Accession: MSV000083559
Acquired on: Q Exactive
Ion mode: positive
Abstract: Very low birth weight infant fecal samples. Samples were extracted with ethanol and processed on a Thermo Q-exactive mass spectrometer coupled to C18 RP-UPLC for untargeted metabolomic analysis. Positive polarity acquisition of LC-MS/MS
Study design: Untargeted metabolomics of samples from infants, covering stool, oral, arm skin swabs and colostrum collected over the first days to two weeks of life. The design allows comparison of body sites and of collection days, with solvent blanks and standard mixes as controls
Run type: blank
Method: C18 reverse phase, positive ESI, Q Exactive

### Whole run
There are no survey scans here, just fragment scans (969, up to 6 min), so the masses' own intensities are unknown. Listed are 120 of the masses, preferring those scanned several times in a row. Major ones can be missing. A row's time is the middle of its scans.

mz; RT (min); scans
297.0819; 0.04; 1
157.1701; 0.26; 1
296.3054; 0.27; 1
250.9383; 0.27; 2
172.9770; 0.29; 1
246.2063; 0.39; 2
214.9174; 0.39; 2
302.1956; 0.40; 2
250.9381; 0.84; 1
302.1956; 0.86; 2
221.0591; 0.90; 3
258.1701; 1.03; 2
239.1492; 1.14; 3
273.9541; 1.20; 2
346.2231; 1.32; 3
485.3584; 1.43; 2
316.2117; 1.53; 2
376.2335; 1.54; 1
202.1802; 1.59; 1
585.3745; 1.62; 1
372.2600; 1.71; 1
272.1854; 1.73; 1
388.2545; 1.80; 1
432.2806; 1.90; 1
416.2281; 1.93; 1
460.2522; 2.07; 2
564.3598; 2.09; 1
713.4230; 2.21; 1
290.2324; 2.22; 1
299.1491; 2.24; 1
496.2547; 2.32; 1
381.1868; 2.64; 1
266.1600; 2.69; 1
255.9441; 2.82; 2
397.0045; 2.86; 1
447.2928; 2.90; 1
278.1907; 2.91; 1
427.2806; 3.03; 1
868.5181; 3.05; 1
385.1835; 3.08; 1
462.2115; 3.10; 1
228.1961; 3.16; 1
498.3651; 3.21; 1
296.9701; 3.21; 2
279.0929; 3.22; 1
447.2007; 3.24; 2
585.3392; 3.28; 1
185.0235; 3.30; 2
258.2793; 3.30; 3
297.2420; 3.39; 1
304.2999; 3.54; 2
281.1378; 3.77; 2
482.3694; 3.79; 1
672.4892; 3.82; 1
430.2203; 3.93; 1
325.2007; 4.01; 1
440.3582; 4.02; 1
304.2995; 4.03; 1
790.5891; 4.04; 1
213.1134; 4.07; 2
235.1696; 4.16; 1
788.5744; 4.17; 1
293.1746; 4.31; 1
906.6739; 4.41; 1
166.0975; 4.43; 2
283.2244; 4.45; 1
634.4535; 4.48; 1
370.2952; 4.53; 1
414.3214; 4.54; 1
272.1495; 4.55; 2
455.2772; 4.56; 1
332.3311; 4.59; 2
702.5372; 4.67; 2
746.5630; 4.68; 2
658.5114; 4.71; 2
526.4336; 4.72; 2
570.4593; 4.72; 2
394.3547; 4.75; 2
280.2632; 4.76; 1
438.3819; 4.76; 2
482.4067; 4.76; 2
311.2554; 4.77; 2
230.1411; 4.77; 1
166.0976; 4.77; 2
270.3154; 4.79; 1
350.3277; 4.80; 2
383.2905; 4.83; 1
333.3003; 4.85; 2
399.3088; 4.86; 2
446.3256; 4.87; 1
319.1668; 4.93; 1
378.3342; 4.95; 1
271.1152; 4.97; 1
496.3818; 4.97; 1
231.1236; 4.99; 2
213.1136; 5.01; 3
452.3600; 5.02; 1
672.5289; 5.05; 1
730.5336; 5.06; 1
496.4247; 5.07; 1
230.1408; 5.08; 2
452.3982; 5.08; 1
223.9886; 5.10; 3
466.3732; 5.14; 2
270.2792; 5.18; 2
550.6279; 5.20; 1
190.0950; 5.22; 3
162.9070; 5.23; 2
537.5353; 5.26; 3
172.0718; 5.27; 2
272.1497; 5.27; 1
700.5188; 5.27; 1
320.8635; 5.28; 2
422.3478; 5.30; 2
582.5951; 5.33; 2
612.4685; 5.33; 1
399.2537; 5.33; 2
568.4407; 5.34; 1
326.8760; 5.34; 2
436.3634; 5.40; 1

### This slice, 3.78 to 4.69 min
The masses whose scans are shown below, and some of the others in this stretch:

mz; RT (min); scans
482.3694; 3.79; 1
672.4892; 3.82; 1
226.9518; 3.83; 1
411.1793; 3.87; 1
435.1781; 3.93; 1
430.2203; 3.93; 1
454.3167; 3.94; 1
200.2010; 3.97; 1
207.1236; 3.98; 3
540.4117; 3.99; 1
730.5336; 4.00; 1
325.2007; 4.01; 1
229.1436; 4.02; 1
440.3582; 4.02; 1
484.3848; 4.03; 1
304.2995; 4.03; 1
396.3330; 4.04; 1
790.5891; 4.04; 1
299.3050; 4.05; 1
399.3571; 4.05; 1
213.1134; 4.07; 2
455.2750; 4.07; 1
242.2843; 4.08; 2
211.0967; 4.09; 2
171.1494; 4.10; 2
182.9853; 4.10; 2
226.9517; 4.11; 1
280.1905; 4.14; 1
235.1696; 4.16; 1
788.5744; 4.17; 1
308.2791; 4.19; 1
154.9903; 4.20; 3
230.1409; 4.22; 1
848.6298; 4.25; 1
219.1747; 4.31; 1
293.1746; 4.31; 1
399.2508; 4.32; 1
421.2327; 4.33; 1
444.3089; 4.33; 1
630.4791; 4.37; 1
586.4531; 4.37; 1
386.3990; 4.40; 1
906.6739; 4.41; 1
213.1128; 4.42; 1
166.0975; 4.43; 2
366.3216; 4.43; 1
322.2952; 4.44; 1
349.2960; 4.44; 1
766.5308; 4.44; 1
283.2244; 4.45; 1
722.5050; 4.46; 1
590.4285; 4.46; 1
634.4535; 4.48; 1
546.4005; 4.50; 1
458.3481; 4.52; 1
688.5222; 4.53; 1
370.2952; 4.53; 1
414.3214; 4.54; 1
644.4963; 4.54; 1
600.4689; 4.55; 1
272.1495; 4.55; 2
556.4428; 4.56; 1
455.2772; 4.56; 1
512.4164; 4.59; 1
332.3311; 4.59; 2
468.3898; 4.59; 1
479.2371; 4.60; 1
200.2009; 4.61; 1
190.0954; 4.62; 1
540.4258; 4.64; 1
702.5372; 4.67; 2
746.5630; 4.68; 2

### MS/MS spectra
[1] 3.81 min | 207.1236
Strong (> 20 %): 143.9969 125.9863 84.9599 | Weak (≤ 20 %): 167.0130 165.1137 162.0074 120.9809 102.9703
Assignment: Ion formula probably C10H15N4O+. The call may need more than this one scan. Much of the strong signal is not assigned to this ion.

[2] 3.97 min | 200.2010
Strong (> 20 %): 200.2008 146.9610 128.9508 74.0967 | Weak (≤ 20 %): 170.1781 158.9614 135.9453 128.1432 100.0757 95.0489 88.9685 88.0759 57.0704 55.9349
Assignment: C12H26NO+; most likely C12H25NO as [M+H]+. No structure assigned.

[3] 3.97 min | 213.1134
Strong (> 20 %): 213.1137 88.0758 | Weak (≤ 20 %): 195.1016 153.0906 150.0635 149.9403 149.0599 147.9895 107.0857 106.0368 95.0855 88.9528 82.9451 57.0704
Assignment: Small ions: 107.0857 C8H11+, 95.0855 C7H11+, 57.0704 C4H9+. No formula scored well. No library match.

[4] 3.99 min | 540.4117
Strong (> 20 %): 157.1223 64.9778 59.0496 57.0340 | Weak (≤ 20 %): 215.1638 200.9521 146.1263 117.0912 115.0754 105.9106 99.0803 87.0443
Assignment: C27H58NO9+; most likely C27H54O9 as [M+NH4]+. No structure assigned. This scan alone may not settle the call. Confidence 0.83.
Chance of each structure for C27H54O9 [M+NH4]+:
C=CCOCC(C)OCC(C)OCC(C)OCC(C)OCC(C)OCC(C)OCC(C)OCC(C)O (in silico) (0.16)
none of these (0.84)

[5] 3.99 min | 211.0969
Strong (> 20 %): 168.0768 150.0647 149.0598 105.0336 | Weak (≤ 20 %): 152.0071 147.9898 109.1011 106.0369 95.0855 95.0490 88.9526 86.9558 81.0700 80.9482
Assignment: Likely 2-(2-Hydroxyethoxy)ethyl benzoate, O=C(OCCOCCO)c1ccccc1 (C11H14O4, [M+H]+). Confidence 0.73.
Chance of each structure for C11H14O4 [M+H]+:
2-(2-Hydroxyethoxy)ethyl benzoate, O=C(OCCOCCO)c1ccccc1 (0.73)
none of these (0.27)

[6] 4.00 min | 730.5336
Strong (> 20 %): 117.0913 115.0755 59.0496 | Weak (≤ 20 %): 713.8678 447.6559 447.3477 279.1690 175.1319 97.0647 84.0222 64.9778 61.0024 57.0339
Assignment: Ion formula probably C36H76NO13+. Confidence 0.67.
Chance of each structure for C36H72O13 [M+NH4]+:
CC(O)COC(C)COC(C)COC(C)COC(C)COC(C)COC(C)COC(C)COC(C)COC(C)COC(C)COCC1CO1 (in silico) (0.12)
none of these (0.88)

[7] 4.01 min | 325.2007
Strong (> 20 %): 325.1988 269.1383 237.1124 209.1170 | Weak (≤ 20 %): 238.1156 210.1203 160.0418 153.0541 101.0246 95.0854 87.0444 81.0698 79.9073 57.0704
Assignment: Mass differences fit C4H8 to 269.1383. C18H29O5+; most likely C18H28O5 as [M+H]+. No structure assigned. Confidence 0.80.

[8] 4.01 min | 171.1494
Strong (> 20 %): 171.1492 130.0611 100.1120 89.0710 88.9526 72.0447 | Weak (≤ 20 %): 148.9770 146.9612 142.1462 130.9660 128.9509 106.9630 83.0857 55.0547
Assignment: C9H19N2O+; most likely C9H18N2O as [M+H]+. No structure assigned. Confidence 0.81.
Chance of each structure for C9H18N2O [M+H]+:
2-amino-N-cyclohexylpropanamide, CC(N)C(=O)NC1CCCCC1 (0.25)
1-Cyclohexyl-3-ethylurea, CCNC(=O)NC1CCCCC1 (0.12)
none of these (0.63)

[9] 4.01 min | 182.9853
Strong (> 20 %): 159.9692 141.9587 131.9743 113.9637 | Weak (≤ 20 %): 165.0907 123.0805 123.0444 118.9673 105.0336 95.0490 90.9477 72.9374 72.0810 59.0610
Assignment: Likely inorganic or metal-containing ion. Confidence 0.80.

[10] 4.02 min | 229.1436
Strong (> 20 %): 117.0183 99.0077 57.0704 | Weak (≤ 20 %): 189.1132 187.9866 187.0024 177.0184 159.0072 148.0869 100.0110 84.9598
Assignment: C12H21O4+; most likely C12H20O4 as [M+H]+. No structure assigned. This scan alone may not settle the call. Confidence 0.92.
Chance of each structure for C12H20O4 [M+H]+:
bis(2-methylpropyl) (E)-but-2-enedioate, CC(C)COC(=O)C=CC(=O)OCC(C)C (0.07)
Dibutyl maleate, CCCCOC(=O)C=CC(=O)OCCCC (0.05)
none of these (0.88)

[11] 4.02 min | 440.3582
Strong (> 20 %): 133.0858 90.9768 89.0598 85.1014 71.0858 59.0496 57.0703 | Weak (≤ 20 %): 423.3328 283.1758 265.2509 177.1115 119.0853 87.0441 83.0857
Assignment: C22H50NO7+; most likely C22H46O7 as [M+NH4]+. No structure assigned. Confidence 0.97.
Chance of each structure for C22H46O7 [M+NH4]+:
CCCCCCCCCCOCCOCCOCCOCCOCCOCCO (0.44)
CC(C)CCCCCCCOCCOCCOCCOCCOCCOCCO (0.07)
none of these (0.49)

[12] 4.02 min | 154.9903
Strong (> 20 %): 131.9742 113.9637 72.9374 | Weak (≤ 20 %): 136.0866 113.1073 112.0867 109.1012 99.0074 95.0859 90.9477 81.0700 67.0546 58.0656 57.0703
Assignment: Likely inorganic or metal-containing ion. Confidence 0.80.

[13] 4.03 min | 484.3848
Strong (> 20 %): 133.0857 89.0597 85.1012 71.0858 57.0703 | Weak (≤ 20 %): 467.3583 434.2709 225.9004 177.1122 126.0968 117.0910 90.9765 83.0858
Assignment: Tentatively CCCCCCCCCCOCCOCCOCCOCCOCCOCCOCCO or a related isomer (C24H50O8, [M+NH4]+). Confidence 0.69.

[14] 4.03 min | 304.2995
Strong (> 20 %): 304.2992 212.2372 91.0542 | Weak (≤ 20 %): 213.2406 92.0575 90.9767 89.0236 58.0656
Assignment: Tentatively Benzododecinium, CCCCCCCCCCCC[N+](C)(C)Cc1ccccc1 or a related isomer (C21H38N, [M]+). Confidence 0.59.

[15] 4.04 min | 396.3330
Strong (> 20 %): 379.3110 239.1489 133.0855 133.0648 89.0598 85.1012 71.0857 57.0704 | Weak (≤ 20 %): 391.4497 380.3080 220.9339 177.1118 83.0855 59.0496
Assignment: Tentatively 2-[2-[2-[2-(2-decoxyethoxy)ethoxy]ethoxy]ethoxy]ethanol, CCCCCCCCCCOCCOCCOCCOCCOCCO or a related isomer (C20H42O6, [M+NH4]+). Confidence 0.50. Likely class: Organooxygen compounds.

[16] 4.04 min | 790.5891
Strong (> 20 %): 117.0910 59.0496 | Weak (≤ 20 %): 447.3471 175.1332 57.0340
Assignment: Likely CC(O)COC(C)COC(C)COC(C)COC(C)COC(C)COC(C)COC(C)COC(C)COC(C)COC(C)COC(C)COC(C)CO (C39H80O14, [M+NH4]+). Confidence 0.77. Likely class: Organooxygen compounds.
Chance of each structure for C39H80O14 [M+NH4]+:
CC(O)COC(C)COC(C)COC(C)COC(C)COC(C)COC(C)COC(C)COC(C)COC(C)COC(C)COC(C)COC(C)CO (0.77)
none of these (0.23)

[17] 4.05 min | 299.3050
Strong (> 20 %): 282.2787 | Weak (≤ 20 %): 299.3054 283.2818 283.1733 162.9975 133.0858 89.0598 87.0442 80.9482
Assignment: Mass differences fit NH3 to 282.2787. C18H39N2O+; most likely C18H38N2O as [M+H]+. No structure assigned. Confidence 0.83.
Chance of each structure for C18H38N2O [M+H]+:
N-(2-aminoethyl)hexadecanamide, CCCCCCCCCCCCCCCC(=O)NCCN (0.25)
CCCCCCCCCCCCCCC(=O)NCCCN (in silico) (0.08)
none of these (0.67)

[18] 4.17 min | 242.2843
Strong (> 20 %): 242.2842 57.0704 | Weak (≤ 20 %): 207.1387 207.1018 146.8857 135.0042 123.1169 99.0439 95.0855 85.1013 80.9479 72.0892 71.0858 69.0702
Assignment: Composition C16H36N+; not identified further. Confidence 1.00.

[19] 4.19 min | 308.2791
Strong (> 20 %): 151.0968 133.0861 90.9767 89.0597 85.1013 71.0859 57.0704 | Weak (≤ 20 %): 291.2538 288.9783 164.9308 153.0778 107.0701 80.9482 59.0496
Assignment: C16H38NO4+; most likely C16H34O4 as [M+NH4]+. No structure assigned. Confidence 0.97.
Chance of each structure for C16H34O4 [M+NH4]+:
2-[2-(2-decoxyethoxy)ethoxy]ethanol, CCCCCCCCCCOCCOCCOCCO (0.49)
2-[2-[2-(8-methylnonoxy)ethoxy]ethoxy]ethanol, CC(C)CCCCCCCOCCOCCOCCO (0.14)
2-[2-[2-(3-methylnonoxy)ethoxy]ethoxy]ethanol, CCCCCCC(C)CCOCCOCCOCCO (0.06)
2-[2-[2-(7-methylnonoxy)ethoxy]ethoxy]ethanol, CCC(C)CCCCCCOCCOCCOCCO (0.04)
none of these (0.27)

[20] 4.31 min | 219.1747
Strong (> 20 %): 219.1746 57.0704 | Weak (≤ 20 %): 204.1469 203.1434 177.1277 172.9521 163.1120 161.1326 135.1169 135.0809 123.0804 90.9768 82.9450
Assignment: C15H23O+; most likely C15H22O as [M+H]+. No structure assigned. Confidence 0.96.
Chance of each structure:
3,5-Di-tert-butylbenzaldehyde, CC(C)(C)c1cc(C=O)cc(C(C)(C)C)c1 as [M+H]+ (0.37)
3,5-Di-tert-butyl-4-hydroxybenzyl alcohol, CC(C)(C)c1cc(CO)cc(C(C)(C)C)c1O as [M+H-H2O]+ (0.05)
none of these (0.58)

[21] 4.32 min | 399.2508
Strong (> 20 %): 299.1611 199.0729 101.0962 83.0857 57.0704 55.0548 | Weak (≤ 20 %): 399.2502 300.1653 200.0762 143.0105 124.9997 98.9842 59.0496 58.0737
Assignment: Likely Tri(butoxyethyl)phosphate, CCCCOCCOP(=O)(OCCOCCCC)OCCOCCCC (C18H39O7P, [M+H]+). Confidence 0.86.
Chance of each structure for C18H39O7P [M+H]+:
Tri(butoxyethyl)phosphate, CCCCOCCOP(=O)(OCCOCCCC)OCCOCCCC (0.86)
none of these (0.14)

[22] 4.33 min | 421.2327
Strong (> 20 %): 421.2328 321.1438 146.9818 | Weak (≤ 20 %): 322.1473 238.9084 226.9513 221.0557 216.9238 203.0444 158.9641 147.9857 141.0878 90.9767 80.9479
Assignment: Elutes with scan 21, and together they fit one molecule, C18H39O7P, as [M+H]+ there and [M+Na]+ here. That would make the ion C18H39NaO7P+.
Chance of each structure for C18H39O7P [M+Na]+:
Tri(butoxyethyl)phosphate, CCCCOCCOP(=O)(OCCOCCCC)OCCOCCCC (0.12)
none of these (0.88)

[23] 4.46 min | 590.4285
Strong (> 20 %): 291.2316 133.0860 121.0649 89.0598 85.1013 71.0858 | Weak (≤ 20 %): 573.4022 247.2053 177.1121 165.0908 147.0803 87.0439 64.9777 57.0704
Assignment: C31H60NO9+; most likely C31H56O9 as [M+NH4]+. No structure assigned. Confidence 0.97.
Chance of each structure for C31H56O9 [M+NH4]+:
CCCCCCCCCc1ccc(OCCOCCOCCOCCOCCOCCOCCOCCO)cc1 (0.42)
CCCCCCC(C)(C)c1ccc(OCCOCCOCCOCCOCCOCCOCCOCCO)cc1 (0.07)
CCC(C)CCC(CC)c1ccc(OCCOCCOCCOCCOCCOCCOCCOCCO)cc1 (0.03)
none of these (0.48)

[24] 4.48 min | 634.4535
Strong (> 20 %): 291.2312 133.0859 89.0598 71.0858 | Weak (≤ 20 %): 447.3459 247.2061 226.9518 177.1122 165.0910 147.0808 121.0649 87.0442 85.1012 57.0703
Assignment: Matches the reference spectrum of Nonoxynol-9. Formula C33H60O10, ion [M+NH4]+, structure O(CCOCCOCCOCCO)CCOCCOCCOCCOCCOc1ccc(CCCCCCCCC)cc1.

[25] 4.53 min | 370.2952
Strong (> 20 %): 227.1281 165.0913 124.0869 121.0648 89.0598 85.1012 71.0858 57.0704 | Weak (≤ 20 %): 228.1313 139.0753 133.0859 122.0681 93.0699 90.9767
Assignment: C21H40NO4+; most likely C21H36O4 as [M+NH4]+. No structure assigned. Confidence 0.98.

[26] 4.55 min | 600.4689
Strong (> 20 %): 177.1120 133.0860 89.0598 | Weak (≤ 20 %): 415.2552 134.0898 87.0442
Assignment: Polidocanol, CCCCCCCCCCCCOCCOCCOCCOCCOCCOCCOCCOCCOCCO or a close isomer (C30H62O10, [M+NH4]+). Confidence 0.93.
Chance of each structure for C30H62O10 [M+NH4]+:
Polidocanol, CCCCCCCCCCCCOCCOCCOCCOCCOCCOCCOCCOCCOCCO (0.43)
none of these (0.57)

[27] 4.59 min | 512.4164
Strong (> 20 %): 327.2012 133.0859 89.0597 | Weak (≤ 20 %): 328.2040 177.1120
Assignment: C26H58NO8+; most likely C26H54O8 as [M+NH4]+. No structure assigned. Confidence 0.96. Likely class: Organooxygen compounds.

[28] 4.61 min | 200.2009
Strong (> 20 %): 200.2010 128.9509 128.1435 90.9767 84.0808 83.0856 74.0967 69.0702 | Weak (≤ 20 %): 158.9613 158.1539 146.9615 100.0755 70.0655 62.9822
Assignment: Composition C12H26NO+; not identified further. Confidence 0.93.

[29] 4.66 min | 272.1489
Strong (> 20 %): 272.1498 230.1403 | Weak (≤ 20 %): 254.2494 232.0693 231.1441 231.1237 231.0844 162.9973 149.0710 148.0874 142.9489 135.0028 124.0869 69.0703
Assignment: Small ions: 124.0869 C6H10N3+, 69.0703 C5H9+. No formula scored well. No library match.

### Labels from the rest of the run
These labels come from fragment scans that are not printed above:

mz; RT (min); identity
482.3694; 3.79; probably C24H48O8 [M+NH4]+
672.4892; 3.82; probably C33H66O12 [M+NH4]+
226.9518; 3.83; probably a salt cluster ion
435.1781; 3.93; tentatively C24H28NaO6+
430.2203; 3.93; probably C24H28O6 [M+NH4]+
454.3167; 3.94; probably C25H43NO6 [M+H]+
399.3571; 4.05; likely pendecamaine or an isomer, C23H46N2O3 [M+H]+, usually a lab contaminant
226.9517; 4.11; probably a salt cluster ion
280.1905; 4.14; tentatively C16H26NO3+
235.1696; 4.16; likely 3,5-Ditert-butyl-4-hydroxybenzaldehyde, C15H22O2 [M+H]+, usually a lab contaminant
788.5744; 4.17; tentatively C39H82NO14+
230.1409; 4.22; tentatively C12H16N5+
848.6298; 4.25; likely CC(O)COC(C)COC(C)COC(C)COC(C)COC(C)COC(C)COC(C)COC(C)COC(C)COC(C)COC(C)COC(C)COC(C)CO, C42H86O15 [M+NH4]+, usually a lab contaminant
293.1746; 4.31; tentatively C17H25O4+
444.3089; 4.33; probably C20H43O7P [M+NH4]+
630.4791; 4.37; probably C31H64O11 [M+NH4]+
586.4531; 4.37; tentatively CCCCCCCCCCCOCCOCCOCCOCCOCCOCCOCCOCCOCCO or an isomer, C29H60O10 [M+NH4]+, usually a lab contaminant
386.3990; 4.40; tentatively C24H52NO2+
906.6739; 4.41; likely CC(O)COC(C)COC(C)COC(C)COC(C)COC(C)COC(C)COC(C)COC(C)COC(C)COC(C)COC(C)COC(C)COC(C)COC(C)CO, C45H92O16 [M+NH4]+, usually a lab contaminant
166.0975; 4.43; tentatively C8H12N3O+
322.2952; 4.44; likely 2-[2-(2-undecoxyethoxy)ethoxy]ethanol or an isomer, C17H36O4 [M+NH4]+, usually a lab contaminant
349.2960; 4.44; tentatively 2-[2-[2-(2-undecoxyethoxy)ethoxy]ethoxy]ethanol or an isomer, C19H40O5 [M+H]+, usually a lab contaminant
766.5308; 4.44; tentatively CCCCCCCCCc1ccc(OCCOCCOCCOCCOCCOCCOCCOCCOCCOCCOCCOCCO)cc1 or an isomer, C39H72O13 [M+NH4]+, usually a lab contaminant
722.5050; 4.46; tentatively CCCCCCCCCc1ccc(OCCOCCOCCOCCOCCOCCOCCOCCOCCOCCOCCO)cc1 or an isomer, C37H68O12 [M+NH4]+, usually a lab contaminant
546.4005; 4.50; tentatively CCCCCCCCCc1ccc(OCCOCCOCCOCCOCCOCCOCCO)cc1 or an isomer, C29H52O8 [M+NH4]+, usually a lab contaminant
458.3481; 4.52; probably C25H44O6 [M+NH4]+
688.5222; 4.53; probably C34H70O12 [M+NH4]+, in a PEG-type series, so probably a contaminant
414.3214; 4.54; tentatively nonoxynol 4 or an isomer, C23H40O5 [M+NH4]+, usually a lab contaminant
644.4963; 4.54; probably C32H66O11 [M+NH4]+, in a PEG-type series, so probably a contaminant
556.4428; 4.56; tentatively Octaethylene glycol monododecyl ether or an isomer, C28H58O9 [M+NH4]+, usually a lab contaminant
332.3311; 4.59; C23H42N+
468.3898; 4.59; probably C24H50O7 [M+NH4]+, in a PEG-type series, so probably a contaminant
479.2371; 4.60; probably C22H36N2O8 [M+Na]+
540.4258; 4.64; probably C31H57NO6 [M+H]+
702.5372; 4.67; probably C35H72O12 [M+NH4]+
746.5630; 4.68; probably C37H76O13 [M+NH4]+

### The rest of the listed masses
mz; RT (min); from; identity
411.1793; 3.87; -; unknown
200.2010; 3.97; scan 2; probably C12H25NO [M+H]+
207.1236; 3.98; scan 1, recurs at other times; tentatively C10H15N4O+ (the spectrum may be mixed) (perhaps background, or a peak's tail)
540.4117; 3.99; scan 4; probably C27H54O9 [M+NH4]+
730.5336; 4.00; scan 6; tentatively C36H76NO13+
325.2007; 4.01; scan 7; probably C18H28O5 [M+H]+
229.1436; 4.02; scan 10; probably C12H20O4 [M+H]+
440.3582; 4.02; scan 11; probably C22H46O7 [M+NH4]+
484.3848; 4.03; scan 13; tentatively CCCCCCCCCCOCCOCCOCCOCCOCCOCCOCCO or an isomer, C24H50O8 [M+NH4]+, usually a lab contaminant
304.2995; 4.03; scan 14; tentatively Benzododecinium or an isomer, C21H38N [M]+, usually a lab contaminant
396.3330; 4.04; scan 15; tentatively 2-[2-[2-[2-(2-decoxyethoxy)ethoxy]ethoxy]ethoxy]ethanol or an isomer, C20H42O6 [M+NH4]+, usually a lab contaminant
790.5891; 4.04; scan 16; likely CC(O)COC(C)COC(C)COC(C)COC(C)COC(C)COC(C)COC(C)COC(C)COC(C)COC(C)COC(C)COC(C)CO, C39H80O14 [M+NH4]+, usually a lab contaminant
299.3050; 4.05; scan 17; probably C18H38N2O [M+H]+
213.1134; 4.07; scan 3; unknown
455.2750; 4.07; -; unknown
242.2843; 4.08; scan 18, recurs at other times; C16H36N+ (perhaps background, or a peak's tail)
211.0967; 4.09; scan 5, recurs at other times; likely 2-(2-Hydroxyethoxy)ethyl benzoate, C11H14O4 [M+H]+, usually a lab contaminant (perhaps background, or a peak's tail)
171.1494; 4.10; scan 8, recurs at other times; probably C9H18N2O [M+H]+ (perhaps background, or a peak's tail)
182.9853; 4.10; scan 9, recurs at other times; probably an inorganic or metal-containing ion (perhaps background, or a peak's tail)
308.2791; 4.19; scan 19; probably C16H34O4 [M+NH4]+
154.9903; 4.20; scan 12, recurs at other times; probably an inorganic or metal-containing ion (perhaps background, or a peak's tail)
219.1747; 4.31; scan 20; probably C15H22O [M+H]+
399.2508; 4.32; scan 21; likely Tri(butoxyethyl)phosphate, C18H39O7P [M+H]+, usually a lab contaminant
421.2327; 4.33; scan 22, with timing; probably [M+Na]+ of the molecule that gives 399.2508 (likely Tri(butoxyethyl)phosphate), usually a lab contaminant
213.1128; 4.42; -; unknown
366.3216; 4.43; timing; probably [M+NH4]+ of the molecule that gives 349.2960 (C19H40O5), usually a lab contaminant
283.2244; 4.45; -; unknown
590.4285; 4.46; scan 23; probably C31H56O9 [M+NH4]+, in a PEG-type series, so probably a contaminant
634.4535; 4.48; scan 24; putatively Nonoxynol-9, C33H60O10 [M+NH4]+, usually a lab contaminant
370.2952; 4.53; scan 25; probably C21H36O4 [M+NH4]+
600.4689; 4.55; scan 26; Polidocanol or an isomer, C30H62O10 [M+NH4]+, usually a lab contaminant
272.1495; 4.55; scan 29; unknown
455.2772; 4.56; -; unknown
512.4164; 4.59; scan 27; probably C26H54O8 [M+NH4]+, in a PEG-type series, so probably a contaminant
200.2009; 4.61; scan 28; C12H26NO+
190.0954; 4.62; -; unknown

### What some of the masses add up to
- At 4.32 min, 2 masses probably come from one molecule, likely Tri(butoxyethyl)phosphate (C18H39O7P), usually a lab contaminant: 399.2508 [M+H]+ and 421.2327 [M+Na]+.
- At 4.44 min, 2 masses probably come from one molecule, tentatively 2-[2-[2-(2-undecoxyethoxy)ethoxy]ethoxy]ethanol or an isomer (C19H40O5), usually a lab contaminant: 349.2960 [M+H]+ and 366.3216 [M+NH4]+.